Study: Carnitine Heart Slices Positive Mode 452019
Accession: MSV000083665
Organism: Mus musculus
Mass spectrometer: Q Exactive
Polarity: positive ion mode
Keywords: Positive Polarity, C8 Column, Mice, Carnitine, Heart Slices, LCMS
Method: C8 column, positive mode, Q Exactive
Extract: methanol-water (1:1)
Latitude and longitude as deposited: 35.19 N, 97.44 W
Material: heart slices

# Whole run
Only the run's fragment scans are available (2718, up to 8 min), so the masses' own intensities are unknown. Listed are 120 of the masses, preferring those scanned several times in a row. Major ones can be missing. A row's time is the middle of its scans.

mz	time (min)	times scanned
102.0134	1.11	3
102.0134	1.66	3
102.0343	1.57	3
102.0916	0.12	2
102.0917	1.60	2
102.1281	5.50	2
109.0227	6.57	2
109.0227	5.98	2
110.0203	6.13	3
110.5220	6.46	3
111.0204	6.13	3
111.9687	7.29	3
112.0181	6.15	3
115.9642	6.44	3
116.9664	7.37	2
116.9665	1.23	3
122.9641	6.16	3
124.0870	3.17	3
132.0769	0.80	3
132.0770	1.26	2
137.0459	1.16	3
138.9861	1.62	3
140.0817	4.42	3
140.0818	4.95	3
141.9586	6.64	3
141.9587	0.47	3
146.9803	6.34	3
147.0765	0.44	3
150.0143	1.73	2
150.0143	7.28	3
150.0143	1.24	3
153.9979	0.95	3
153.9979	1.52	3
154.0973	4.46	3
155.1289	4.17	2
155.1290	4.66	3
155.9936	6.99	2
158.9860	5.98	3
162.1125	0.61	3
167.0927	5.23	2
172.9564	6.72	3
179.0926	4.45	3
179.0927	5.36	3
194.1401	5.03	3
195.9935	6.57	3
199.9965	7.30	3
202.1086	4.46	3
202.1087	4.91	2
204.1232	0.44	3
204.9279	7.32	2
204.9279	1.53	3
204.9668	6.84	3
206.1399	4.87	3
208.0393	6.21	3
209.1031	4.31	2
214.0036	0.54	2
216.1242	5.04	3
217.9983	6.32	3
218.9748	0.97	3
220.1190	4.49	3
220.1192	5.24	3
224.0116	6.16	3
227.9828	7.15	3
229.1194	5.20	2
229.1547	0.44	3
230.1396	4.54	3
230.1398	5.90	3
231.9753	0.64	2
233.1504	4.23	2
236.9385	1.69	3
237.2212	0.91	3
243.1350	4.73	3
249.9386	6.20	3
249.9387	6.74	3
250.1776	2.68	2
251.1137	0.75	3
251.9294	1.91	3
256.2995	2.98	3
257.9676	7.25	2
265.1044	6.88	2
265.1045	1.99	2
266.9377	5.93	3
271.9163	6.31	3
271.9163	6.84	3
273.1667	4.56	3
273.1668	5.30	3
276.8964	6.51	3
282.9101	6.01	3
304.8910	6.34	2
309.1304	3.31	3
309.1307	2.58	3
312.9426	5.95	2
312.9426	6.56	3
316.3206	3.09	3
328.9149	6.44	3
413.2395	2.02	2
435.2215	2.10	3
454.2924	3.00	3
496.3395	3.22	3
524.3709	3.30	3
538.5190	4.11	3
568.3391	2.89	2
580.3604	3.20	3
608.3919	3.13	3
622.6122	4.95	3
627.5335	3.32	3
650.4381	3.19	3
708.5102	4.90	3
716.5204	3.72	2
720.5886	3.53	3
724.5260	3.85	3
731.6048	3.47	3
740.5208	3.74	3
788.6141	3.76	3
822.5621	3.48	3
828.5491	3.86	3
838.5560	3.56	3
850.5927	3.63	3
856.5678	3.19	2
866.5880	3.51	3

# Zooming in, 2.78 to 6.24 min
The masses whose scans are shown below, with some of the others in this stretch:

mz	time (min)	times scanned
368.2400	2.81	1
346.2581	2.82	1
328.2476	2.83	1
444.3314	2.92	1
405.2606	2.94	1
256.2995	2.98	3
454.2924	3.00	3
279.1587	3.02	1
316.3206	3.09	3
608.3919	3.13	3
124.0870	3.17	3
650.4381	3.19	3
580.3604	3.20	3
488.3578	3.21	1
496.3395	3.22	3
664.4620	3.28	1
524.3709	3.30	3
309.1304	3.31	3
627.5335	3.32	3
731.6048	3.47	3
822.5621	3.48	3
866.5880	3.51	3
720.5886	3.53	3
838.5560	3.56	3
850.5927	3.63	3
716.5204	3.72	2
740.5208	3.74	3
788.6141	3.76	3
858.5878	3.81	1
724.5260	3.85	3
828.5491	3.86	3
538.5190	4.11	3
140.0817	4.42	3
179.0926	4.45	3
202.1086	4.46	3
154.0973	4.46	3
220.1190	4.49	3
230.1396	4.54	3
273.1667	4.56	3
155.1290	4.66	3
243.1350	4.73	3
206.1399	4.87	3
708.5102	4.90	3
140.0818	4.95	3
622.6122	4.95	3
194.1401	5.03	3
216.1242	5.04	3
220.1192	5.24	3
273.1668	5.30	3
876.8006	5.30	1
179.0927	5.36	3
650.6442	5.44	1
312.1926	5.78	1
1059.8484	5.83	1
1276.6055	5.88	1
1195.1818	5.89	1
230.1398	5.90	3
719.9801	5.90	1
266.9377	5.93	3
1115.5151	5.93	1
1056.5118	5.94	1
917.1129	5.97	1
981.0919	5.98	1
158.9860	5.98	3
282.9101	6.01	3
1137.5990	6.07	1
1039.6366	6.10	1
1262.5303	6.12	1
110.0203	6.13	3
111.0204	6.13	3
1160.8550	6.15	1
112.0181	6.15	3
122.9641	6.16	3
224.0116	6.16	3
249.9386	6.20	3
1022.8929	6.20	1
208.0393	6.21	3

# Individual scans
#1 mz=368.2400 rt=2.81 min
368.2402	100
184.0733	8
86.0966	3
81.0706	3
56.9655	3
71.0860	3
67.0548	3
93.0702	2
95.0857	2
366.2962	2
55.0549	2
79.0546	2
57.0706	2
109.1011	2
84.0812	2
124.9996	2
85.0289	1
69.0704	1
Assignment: Low-mass fragments fit 109.1011 C8H13+, 95.0857 C7H11+, 93.0702 C7H9+, 86.0966 C5H12N+, 85.0289 C4H5O2+, 84.0812 C5H10N+, 81.0706 C6H9+, 79.0546 C6H7+, 71.0860 C5H11+, 69.0704 C5H9+, 67.0548 C5H7+, 57.0706 C4H9+, 55.0549 C4H7+.

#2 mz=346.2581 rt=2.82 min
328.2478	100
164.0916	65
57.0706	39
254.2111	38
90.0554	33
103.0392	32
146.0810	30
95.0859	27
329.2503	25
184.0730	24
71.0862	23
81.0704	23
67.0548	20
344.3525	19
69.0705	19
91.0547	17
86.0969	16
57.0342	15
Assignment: Tentatively 2,3-dihydroxypropyl 2-[dodecanoyl(methyl)amino]acetate, CCCCCCCCCCCC(=O)N(C)CC(=O)OCC(O)CO or a related isomer (C18H35NO5, [M+H]+). Estimated probability 0.69.
Assigned peaks:
- 57.0342 C3H5O+
- 57.0706 C4H9+
- 67.0548 C5H7+
- 69.0705 C5H9+
- 71.0862 C5H11+
- 81.0704 C6H9+
- 86.0969 C5H12N+
- 90.0554 C3H8NO2+
- 91.0547 C7H7+
- 95.0859 C7H11+
- 103.0392 C4H7O3+
- 146.0810 C6H12NO3+
- 164.0916 C6H14NO4+ loss of C12H22O
- 254.2111 C15H28NO2+ loss of C3H8O3
- 328.2478 C18H34NO4+ loss of H2O

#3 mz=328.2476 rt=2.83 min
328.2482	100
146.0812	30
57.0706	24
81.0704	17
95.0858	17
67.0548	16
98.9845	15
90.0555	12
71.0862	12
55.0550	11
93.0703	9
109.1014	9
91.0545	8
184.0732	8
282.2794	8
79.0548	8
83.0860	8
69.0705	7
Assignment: Elutes with scan 2, and together they fit one molecule, C18H35NO5, as [M+H]+ there and [M+H-H2O]+ here. So this ion is probably C18H34NO4+.
Assigned peaks:
- 55.0550 C4H7+
- 57.0706 C4H9+
- 67.0548 C5H7+
- 69.0705 C5H9+
- 71.0862 C5H11+
- 79.0548 C6H7+
- 81.0704 C6H9+
- 83.0860 C6H11+
- 91.0545 C7H7+
- 93.0703 C7H9+
- 95.0858 C7H11+
- 109.1014 C8H13+
- 328.2482 C18H34NO4+ precursor

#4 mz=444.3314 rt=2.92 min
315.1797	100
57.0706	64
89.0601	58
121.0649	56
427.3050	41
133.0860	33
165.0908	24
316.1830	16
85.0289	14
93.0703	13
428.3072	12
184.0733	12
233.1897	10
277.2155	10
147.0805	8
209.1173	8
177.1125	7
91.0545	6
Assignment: Likely CC(C)(C)CC(C)(C)c1ccc(OCCOCCOCCOCCOCCO)cc1 (C24H42O6, [M+NH4]+). Estimated probability 0.76. Likely class: Benzene and substituted derivatives.
Assigned peaks:
- 57.0706 C4H9+ (*C(C)(C)C)
- 85.0289 C4H5O2+
- 91.0545 C7H7+
- 93.0703 C7H9+
- 121.0649 C8H9O+
- 147.0805 C10H11O+
- 165.0908 C10H13O2+
- 209.1173 C12H17O3+
- 233.1897 C16H25O+ (*CCOc1ccc(C(C)(C)CC(C)(C)C)cc1)
- 315.1797 C16H27O6+ (*c1ccc(OCCOCCOCCOCCOCCO)cc1)
- 427.3050 C24H43O6+ loss of NH3
Ranked candidates for C24H42O6 [M+NH4]+:
- CC(C)(C)CC(C)(C)c1ccc(OCCOCCOCCOCCOCCO)cc1, p=76%
- none of these, p=24%

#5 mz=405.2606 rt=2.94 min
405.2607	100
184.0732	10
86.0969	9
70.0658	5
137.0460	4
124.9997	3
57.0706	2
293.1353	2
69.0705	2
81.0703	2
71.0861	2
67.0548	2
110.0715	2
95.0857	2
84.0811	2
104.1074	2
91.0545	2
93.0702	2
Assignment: Low-mass fragments fit 110.0715 C5H8N3+, 104.1074 C5H14NO+, 95.0857 C7H11+, 93.0702 C7H9+, 91.0545 C7H7+, 86.0969 C5H12N+, 84.0811 C5H10N+, 81.0703 C6H9+, 71.0861 C5H11+, 70.0658 C4H8N+, 69.0705 C5H9+, 67.0548 C5H7+, 57.0706 C4H9+.

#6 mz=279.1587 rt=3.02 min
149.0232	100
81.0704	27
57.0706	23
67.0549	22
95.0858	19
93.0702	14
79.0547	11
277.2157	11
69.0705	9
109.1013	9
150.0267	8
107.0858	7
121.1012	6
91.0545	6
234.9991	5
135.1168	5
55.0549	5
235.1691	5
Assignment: Likely formula C16H22O4 ([M+H]+, ion C16H23O4+). Estimated probability 0.97. Likely class: Benzene and substituted derivatives.
Assigned peaks:
- 55.0549 C4H7+
- 57.0706 C4H9+
- 67.0549 C5H7+
- 69.0705 C5H9+
- 79.0547 C6H7+
- 81.0704 C6H9+ loss of C10H14O4
- 91.0545 C7H7+ loss of C9H16O4
- 93.0702 C7H9+ loss of C9H14O4
- 95.0858 C7H11+ loss of C9H12O4
- 107.0858 C8H11+ loss of C8H12O4
- 109.1013 C8H13+ loss of C8H10O4
- 121.1012 C9H13+ loss of C7H10O4
- 135.1168 C10H15+ loss of C6H8O4
- 149.0232 C8H5O3+ loss of C8H18O
- 235.1691 C15H23O2+ loss of CO2

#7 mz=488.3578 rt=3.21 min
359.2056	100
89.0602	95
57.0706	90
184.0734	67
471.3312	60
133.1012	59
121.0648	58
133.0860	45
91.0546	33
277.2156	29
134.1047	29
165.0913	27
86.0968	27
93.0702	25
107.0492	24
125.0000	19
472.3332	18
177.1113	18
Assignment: Low-mass fragments fit 133.1012 C10H13+, 93.0702 C7H9+, 91.0546 C7H7+, 89.0602 C4H9O2+, 86.0968 C5H12N+, 57.0706 C4H9+.

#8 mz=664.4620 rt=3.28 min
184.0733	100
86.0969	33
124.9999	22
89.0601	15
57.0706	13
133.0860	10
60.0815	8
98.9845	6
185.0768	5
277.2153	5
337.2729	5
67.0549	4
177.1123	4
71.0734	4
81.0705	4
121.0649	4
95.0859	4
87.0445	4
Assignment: Low-mass fragments fit 89.0601 C4H9O2+, 86.0969 C5H12N+, 60.0815 C3H10N+, 57.0706 C4H9+.

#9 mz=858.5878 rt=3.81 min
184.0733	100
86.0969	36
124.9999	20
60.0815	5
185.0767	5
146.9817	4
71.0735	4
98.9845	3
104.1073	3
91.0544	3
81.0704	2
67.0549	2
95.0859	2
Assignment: Best ion formula, uncertain: C46H85NO11P+. Estimated probability 0.80. Likely class: Glycerophospholipids.
Assigned peaks:
- 60.0815 C3H10N+
- 86.0969 C5H12N+
- 124.9999 C2H6O4P+
- 184.0733 C5H15NO4P+

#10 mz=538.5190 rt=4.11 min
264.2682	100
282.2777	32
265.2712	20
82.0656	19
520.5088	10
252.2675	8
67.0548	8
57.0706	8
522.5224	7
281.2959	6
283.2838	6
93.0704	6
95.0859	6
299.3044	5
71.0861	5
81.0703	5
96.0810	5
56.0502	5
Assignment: Likely the lipid Cer 34:1;O2 (C34H67NO3, [M+H]+). Estimated probability 0.73.
Assigned peaks:
- 56.0502 C3H6N+
- 57.0706 C4H9+
- 67.0548 C5H7+
- 71.0861 C5H11+
- 81.0703 C6H9+
- 82.0656 C5H8N+
- 93.0704 C7H9+
- 95.0859 C7H11+
- 96.0810 C6H10N+
- 264.2682 C18H34N+
- 520.5088 C34H66NO2+ loss of H2O

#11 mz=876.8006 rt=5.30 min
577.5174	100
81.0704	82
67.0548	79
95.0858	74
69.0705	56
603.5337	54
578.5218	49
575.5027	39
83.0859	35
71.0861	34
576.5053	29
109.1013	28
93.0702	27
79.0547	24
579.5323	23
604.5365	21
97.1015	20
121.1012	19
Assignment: Ion formula C55H106NO6+; adduct and structure open. Estimated probability 1.00.
Assigned peaks:
- 67.0548 C5H7+
- 69.0705 C5H9+
- 71.0861 C5H11+
- 79.0547 C6H7+
- 81.0704 C6H9+
- 83.0859 C6H11+
- 93.0702 C7H9+
- 95.0858 C7H11+
- 97.1015 C7H13+
- 109.1013 C8H13+
- 121.1012 C9H13+
- 575.5027 C37H67O4+
- 603.5337 C39H71O4+

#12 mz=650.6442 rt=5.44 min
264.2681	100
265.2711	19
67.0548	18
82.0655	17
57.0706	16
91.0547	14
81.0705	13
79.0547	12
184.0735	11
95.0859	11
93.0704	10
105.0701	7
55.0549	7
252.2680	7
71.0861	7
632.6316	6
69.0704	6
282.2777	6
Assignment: Likely formula C42H83NO3 ([M+H]+, ion C42H84NO3+). Estimated probability 0.99. Likely class: Sphingolipids.
Assigned peaks:
- 55.0549 C4H7+
- 57.0706 C4H9+
- 67.0548 C5H7+
- 69.0704 C5H9+
- 71.0861 C5H11+
- 79.0547 C6H7+
- 81.0705 C6H9+
- 82.0655 C5H8N+
- 91.0547 C7H7+
- 93.0704 C7H9+
- 95.0859 C7H11+
- 105.0701 C8H9+
- 264.2681 C18H34N+

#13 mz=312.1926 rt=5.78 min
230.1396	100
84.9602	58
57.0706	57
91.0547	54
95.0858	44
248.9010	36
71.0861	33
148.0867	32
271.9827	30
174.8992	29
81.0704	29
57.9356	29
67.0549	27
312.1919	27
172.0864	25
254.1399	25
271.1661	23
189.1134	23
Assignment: Low-mass fragments fit 148.0867 C8H10N3+, 95.0858 C7H11+, 91.0547 C7H7+, 81.0704 C6H9+, 71.0861 C5H11+, 67.0549 C5H7+, 57.0706 C4H9+.

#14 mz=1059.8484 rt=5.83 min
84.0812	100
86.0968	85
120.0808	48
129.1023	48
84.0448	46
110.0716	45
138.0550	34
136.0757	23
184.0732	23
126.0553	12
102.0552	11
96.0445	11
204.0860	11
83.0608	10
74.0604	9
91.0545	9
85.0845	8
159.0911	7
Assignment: Low-mass fragments fit 126.0553 C6H8NO2+, 120.0808 C8H10N+, 110.0716 C5H8N3+, 102.0552 C4H8NO2+, 96.0445 C5H6NO+, 91.0545 C7H7+, 86.0968 C5H12N+, 84.0812 C5H10N+, 84.0448 C4H6NO+, 83.0608 C4H7N2+, 74.0604 C3H8NO+.

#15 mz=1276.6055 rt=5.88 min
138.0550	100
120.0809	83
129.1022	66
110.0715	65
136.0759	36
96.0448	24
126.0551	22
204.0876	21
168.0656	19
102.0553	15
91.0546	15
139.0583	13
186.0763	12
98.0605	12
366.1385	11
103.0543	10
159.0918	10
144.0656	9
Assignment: Best ion formula, uncertain: C56H86N13O21+. Estimated probability 0.55.
Assigned peaks:
- 91.0546 C7H7+
- 96.0448 C5H6NO+
- 98.0605 C5H8NO+
- 102.0553 C4H8NO2+
- 103.0543 C8H7+
- 110.0715 C5H8N3+
- 120.0809 C8H10N+
- 126.0551 C6H8NO2+
- 129.1022 C6H13N2O+
- 136.0759 C8H10NO+
- 138.0550 C7H8NO2+
- 144.0656 C6H10NO3+
- 159.0918 C10H11N2+
- 168.0656 C8H10NO3+
- 186.0763 C8H12NO4+
- 366.1385 C10H20N7O8+

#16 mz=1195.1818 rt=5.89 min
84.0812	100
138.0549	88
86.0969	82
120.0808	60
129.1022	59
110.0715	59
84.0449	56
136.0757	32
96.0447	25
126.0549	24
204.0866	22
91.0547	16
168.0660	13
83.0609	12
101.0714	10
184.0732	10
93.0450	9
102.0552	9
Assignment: Low-mass fragments fit 168.0660 C8H10NO3+, 120.0808 C8H10N+, 110.0715 C5H8N3+, 102.0552 C4H8NO2+, 101.0714 C4H9N2O+, 96.0447 C5H6NO+, 93.0450 C5H5N2+, 91.0547 C7H7+, 86.0969 C5H12N+, 84.0812 C5H10N+, 84.0449 C4H6NO+, 83.0609 C4H7N2+.

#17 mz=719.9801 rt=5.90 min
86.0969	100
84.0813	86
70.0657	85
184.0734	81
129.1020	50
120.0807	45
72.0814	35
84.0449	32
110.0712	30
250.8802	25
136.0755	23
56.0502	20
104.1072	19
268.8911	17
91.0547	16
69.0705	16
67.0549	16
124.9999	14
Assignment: Low-mass fragments fit 120.0807 C8H10N+, 110.0712 C5H8N3+, 104.1072 C5H14NO+, 91.0547 C7H7+, 86.0969 C5H12N+, 84.0813 C5H10N+, 84.0449 C4H6NO+, 72.0814 C4H10N+, 70.0657 C4H8N+, 69.0705 C5H9+, 67.0549 C5H7+, 56.0502 C3H6N+.

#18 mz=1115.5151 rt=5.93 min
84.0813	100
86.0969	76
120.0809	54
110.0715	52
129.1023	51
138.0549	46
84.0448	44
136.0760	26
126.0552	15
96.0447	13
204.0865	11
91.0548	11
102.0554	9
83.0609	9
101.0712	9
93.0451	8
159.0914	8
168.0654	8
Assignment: Low-mass fragments fit 136.0760 C8H10NO+, 126.0552 C6H8NO2+, 120.0809 C8H10N+, 110.0715 C5H8N3+, 102.0554 C4H8NO2+, 101.0712 C4H9N2O+, 96.0447 C5H6NO+, 93.0451 C5H5N2+, 91.0548 C7H7+, 86.0969 C5H12N+, 84.0813 C5H10N+, 84.0448 C4H6NO+, 83.0609 C4H7N2+.

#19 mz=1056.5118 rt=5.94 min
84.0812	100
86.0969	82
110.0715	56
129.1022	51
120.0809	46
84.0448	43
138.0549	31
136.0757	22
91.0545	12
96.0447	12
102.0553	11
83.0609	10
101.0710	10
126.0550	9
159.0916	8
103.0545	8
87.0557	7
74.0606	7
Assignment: Low-mass fragments fit 159.0916 C10H11N2+, 120.0809 C8H10N+, 110.0715 C5H8N3+, 103.0545 C8H7+, 102.0553 C4H8NO2+, 101.0710 C4H9N2O+, 96.0447 C5H6NO+, 91.0545 C7H7+, 87.0557 C3H7N2O+, 86.0969 C5H12N+, 84.0812 C5H10N+, 84.0448 C4H6NO+, 83.0609 C4H7N2+, 74.0606 C3H8NO+.

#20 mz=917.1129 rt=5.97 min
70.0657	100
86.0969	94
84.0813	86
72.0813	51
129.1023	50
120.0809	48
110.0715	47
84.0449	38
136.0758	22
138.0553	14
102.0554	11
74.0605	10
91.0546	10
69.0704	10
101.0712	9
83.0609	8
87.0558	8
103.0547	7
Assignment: Low-mass fragments fit 138.0553 C7H8NO2+, 120.0809 C8H10N+, 110.0715 C5H8N3+, 103.0547 C8H7+, 102.0554 C4H8NO2+, 101.0712 C4H9N2O+, 91.0546 C7H7+, 87.0558 C3H7N2O+, 86.0969 C5H12N+, 84.0813 C5H10N+, 84.0449 C4H6NO+, 83.0609 C4H7N2+, 74.0605 C3H8NO+, 72.0813 C4H10N+, 70.0657 C4H8N+, 69.0704 C5H9+.

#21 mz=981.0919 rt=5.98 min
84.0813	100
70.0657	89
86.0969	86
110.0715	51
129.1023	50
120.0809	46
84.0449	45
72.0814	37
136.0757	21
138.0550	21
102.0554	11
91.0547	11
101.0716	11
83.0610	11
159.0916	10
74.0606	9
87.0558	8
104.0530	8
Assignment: Low-mass fragments fit 159.0916 C10H11N2+, 120.0809 C8H10N+, 110.0715 C5H8N3+, 102.0554 C4H8NO2+, 101.0716 C4H9N2O+, 91.0547 C7H7+, 87.0558 C3H7N2O+, 86.0969 C5H12N+, 84.0813 C5H10N+, 84.0449 C4H6NO+, 83.0610 C4H7N2+, 74.0606 C3H8NO+, 72.0814 C4H10N+, 70.0657 C4H8N+.

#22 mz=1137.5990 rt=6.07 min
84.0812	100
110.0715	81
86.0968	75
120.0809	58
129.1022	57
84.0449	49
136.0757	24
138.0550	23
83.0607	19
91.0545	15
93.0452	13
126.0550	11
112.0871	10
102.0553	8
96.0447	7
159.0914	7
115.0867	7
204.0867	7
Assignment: Low-mass fragments fit 159.0914 C10H11N2+, 120.0809 C8H10N+, 115.0867 C5H11N2O+, 112.0871 C5H10N3+, 110.0715 C5H8N3+, 102.0553 C4H8NO2+, 96.0447 C5H6NO+, 93.0452 C5H5N2+, 91.0545 C7H7+, 86.0968 C5H12N+, 84.0812 C5H10N+, 84.0449 C4H6NO+, 83.0607 C4H7N2+.

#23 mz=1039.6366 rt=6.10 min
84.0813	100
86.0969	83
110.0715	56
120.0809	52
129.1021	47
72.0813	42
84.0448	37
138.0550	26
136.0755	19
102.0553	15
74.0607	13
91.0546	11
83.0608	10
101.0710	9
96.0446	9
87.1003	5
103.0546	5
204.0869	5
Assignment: Low-mass fragments fit 120.0809 C8H10N+, 110.0715 C5H8N3+, 103.0546 C8H7+, 102.0553 C4H8NO2+, 101.0710 C4H9N2O+, 96.0446 C5H6NO+, 91.0546 C7H7+, 86.0969 C5H12N+, 84.0813 C5H10N+, 84.0448 C4H6NO+, 83.0608 C4H7N2+, 74.0607 C3H8NO+, 72.0813 C4H10N+.

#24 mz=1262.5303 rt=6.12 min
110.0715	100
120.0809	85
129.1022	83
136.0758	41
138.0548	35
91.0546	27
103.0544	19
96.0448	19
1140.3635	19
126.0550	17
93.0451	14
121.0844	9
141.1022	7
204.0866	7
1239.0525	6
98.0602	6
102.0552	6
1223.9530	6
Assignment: Low-mass fragments fit 120.0809 C8H10N+, 110.0715 C5H8N3+, 103.0544 C8H7+, 102.0552 C4H8NO2+, 98.0602 C5H8NO+, 96.0448 C5H6NO+, 93.0451 C5H5N2+, 91.0546 C7H7+.

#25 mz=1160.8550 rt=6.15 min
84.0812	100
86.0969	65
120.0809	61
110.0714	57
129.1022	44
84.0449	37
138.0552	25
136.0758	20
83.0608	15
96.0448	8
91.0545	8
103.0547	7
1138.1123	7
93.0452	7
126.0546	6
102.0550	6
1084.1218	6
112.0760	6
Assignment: Low-mass fragments fit 138.0552 C7H8NO2+, 120.0809 C8H10N+, 112.0760 C6H10NO+, 110.0714 C5H8N3+, 103.0547 C8H7+, 102.0550 C4H8NO2+, 96.0448 C5H6NO+, 93.0452 C5H5N2+, 91.0545 C7H7+, 86.0969 C5H12N+, 84.0812 C5H10N+, 84.0449 C4H6NO+, 83.0608 C4H7N2+.

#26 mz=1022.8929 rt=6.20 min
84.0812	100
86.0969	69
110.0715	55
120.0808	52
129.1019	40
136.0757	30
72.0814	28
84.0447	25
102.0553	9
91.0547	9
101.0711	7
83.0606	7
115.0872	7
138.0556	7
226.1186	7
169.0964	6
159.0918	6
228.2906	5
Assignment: Low-mass fragments fit 159.0918 C10H11N2+, 138.0556 C7H8NO2+, 120.0808 C8H10N+, 115.0872 C5H11N2O+, 110.0715 C5H8N3+, 102.0553 C4H8NO2+, 101.0711 C4H9N2O+, 91.0547 C7H7+, 86.0969 C5H12N+, 84.0812 C5H10N+, 84.0447 C4H6NO+, 83.0606 C4H7N2+, 72.0814 C4H10N+.

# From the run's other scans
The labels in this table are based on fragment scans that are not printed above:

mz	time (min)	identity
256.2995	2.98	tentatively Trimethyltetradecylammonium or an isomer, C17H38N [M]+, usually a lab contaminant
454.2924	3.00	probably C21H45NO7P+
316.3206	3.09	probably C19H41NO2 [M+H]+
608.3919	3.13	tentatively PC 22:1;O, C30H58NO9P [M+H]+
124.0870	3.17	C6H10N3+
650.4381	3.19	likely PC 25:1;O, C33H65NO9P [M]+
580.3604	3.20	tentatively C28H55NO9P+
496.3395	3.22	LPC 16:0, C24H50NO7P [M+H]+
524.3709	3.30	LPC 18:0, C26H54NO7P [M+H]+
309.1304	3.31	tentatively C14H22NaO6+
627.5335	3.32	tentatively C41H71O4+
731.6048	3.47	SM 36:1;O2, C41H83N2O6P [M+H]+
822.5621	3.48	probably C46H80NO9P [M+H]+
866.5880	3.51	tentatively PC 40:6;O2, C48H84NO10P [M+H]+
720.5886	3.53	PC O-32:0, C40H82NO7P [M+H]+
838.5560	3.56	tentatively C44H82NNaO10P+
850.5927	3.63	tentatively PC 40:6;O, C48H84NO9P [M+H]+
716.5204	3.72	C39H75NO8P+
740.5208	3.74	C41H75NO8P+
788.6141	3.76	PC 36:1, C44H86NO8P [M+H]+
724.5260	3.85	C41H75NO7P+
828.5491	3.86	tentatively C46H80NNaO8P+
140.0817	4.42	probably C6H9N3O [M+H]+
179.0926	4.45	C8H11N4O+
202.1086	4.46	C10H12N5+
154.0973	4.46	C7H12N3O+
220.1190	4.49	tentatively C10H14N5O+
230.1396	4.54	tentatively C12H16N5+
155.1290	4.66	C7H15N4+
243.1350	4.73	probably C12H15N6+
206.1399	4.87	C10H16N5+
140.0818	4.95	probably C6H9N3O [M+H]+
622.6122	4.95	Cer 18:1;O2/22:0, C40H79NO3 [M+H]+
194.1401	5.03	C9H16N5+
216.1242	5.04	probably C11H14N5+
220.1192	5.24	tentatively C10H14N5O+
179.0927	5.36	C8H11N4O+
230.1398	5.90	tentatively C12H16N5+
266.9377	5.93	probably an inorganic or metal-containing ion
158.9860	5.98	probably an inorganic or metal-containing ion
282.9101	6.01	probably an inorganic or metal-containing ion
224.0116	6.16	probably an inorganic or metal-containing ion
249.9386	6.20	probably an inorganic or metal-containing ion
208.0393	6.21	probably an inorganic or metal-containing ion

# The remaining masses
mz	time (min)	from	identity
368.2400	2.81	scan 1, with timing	probably [M+Na]+ of the molecule that gives 346.2581 (C18H35NO5)
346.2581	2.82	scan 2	tentatively 2,3-dihydroxypropyl 2-[dodecanoyl(methyl)amino]acetate or an isomer, C18H35NO5 [M+H]+
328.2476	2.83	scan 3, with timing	probably [M+H-H2O]+ of the molecule that gives 346.2581 (C18H35NO5)
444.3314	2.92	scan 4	likely CC(C)(C)CC(C)(C)c1ccc(OCCOCCOCCOCCOCCO)cc1, C24H42O6 [M+NH4]+, usually a lab contaminant
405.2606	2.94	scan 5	unknown
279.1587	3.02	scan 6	probably C16H22O4 [M+H]+
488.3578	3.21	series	likely a PEG-type polymer or detergent, one of a series with steps of C2H4O
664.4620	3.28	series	likely a PEG-type polymer or detergent, one of a series with steps of C2H4O
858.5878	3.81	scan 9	tentatively C46H85NO11P+
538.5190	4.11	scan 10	likely Cer 34:1;O2, C34H67NO3 [M+H]+
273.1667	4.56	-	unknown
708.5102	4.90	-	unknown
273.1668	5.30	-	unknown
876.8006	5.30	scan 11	C55H106NO6+
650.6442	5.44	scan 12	probably C42H83NO3 [M+H]+
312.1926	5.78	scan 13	unknown
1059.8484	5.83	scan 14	unknown
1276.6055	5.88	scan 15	tentatively C56H86N13O21+
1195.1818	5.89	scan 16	unknown
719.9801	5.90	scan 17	unknown
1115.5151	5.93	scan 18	unknown
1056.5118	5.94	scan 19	unknown
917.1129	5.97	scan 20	unknown
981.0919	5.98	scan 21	unknown
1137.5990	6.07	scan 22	unknown
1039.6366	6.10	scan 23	unknown
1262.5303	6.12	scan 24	unknown
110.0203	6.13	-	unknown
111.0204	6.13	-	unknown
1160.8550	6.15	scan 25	unknown
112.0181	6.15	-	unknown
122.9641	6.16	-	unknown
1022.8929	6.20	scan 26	unknown

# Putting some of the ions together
- At 2.82 min, 3 masses probably come from one molecule, tentatively 2,3-dihydroxypropyl 2-[dodecanoyl(methyl)amino]acetate or an isomer (C18H35NO5): 346.2581 [M+H]+, 368.2400 [M+Na]+ and 328.2476 [M+H-H2O]+.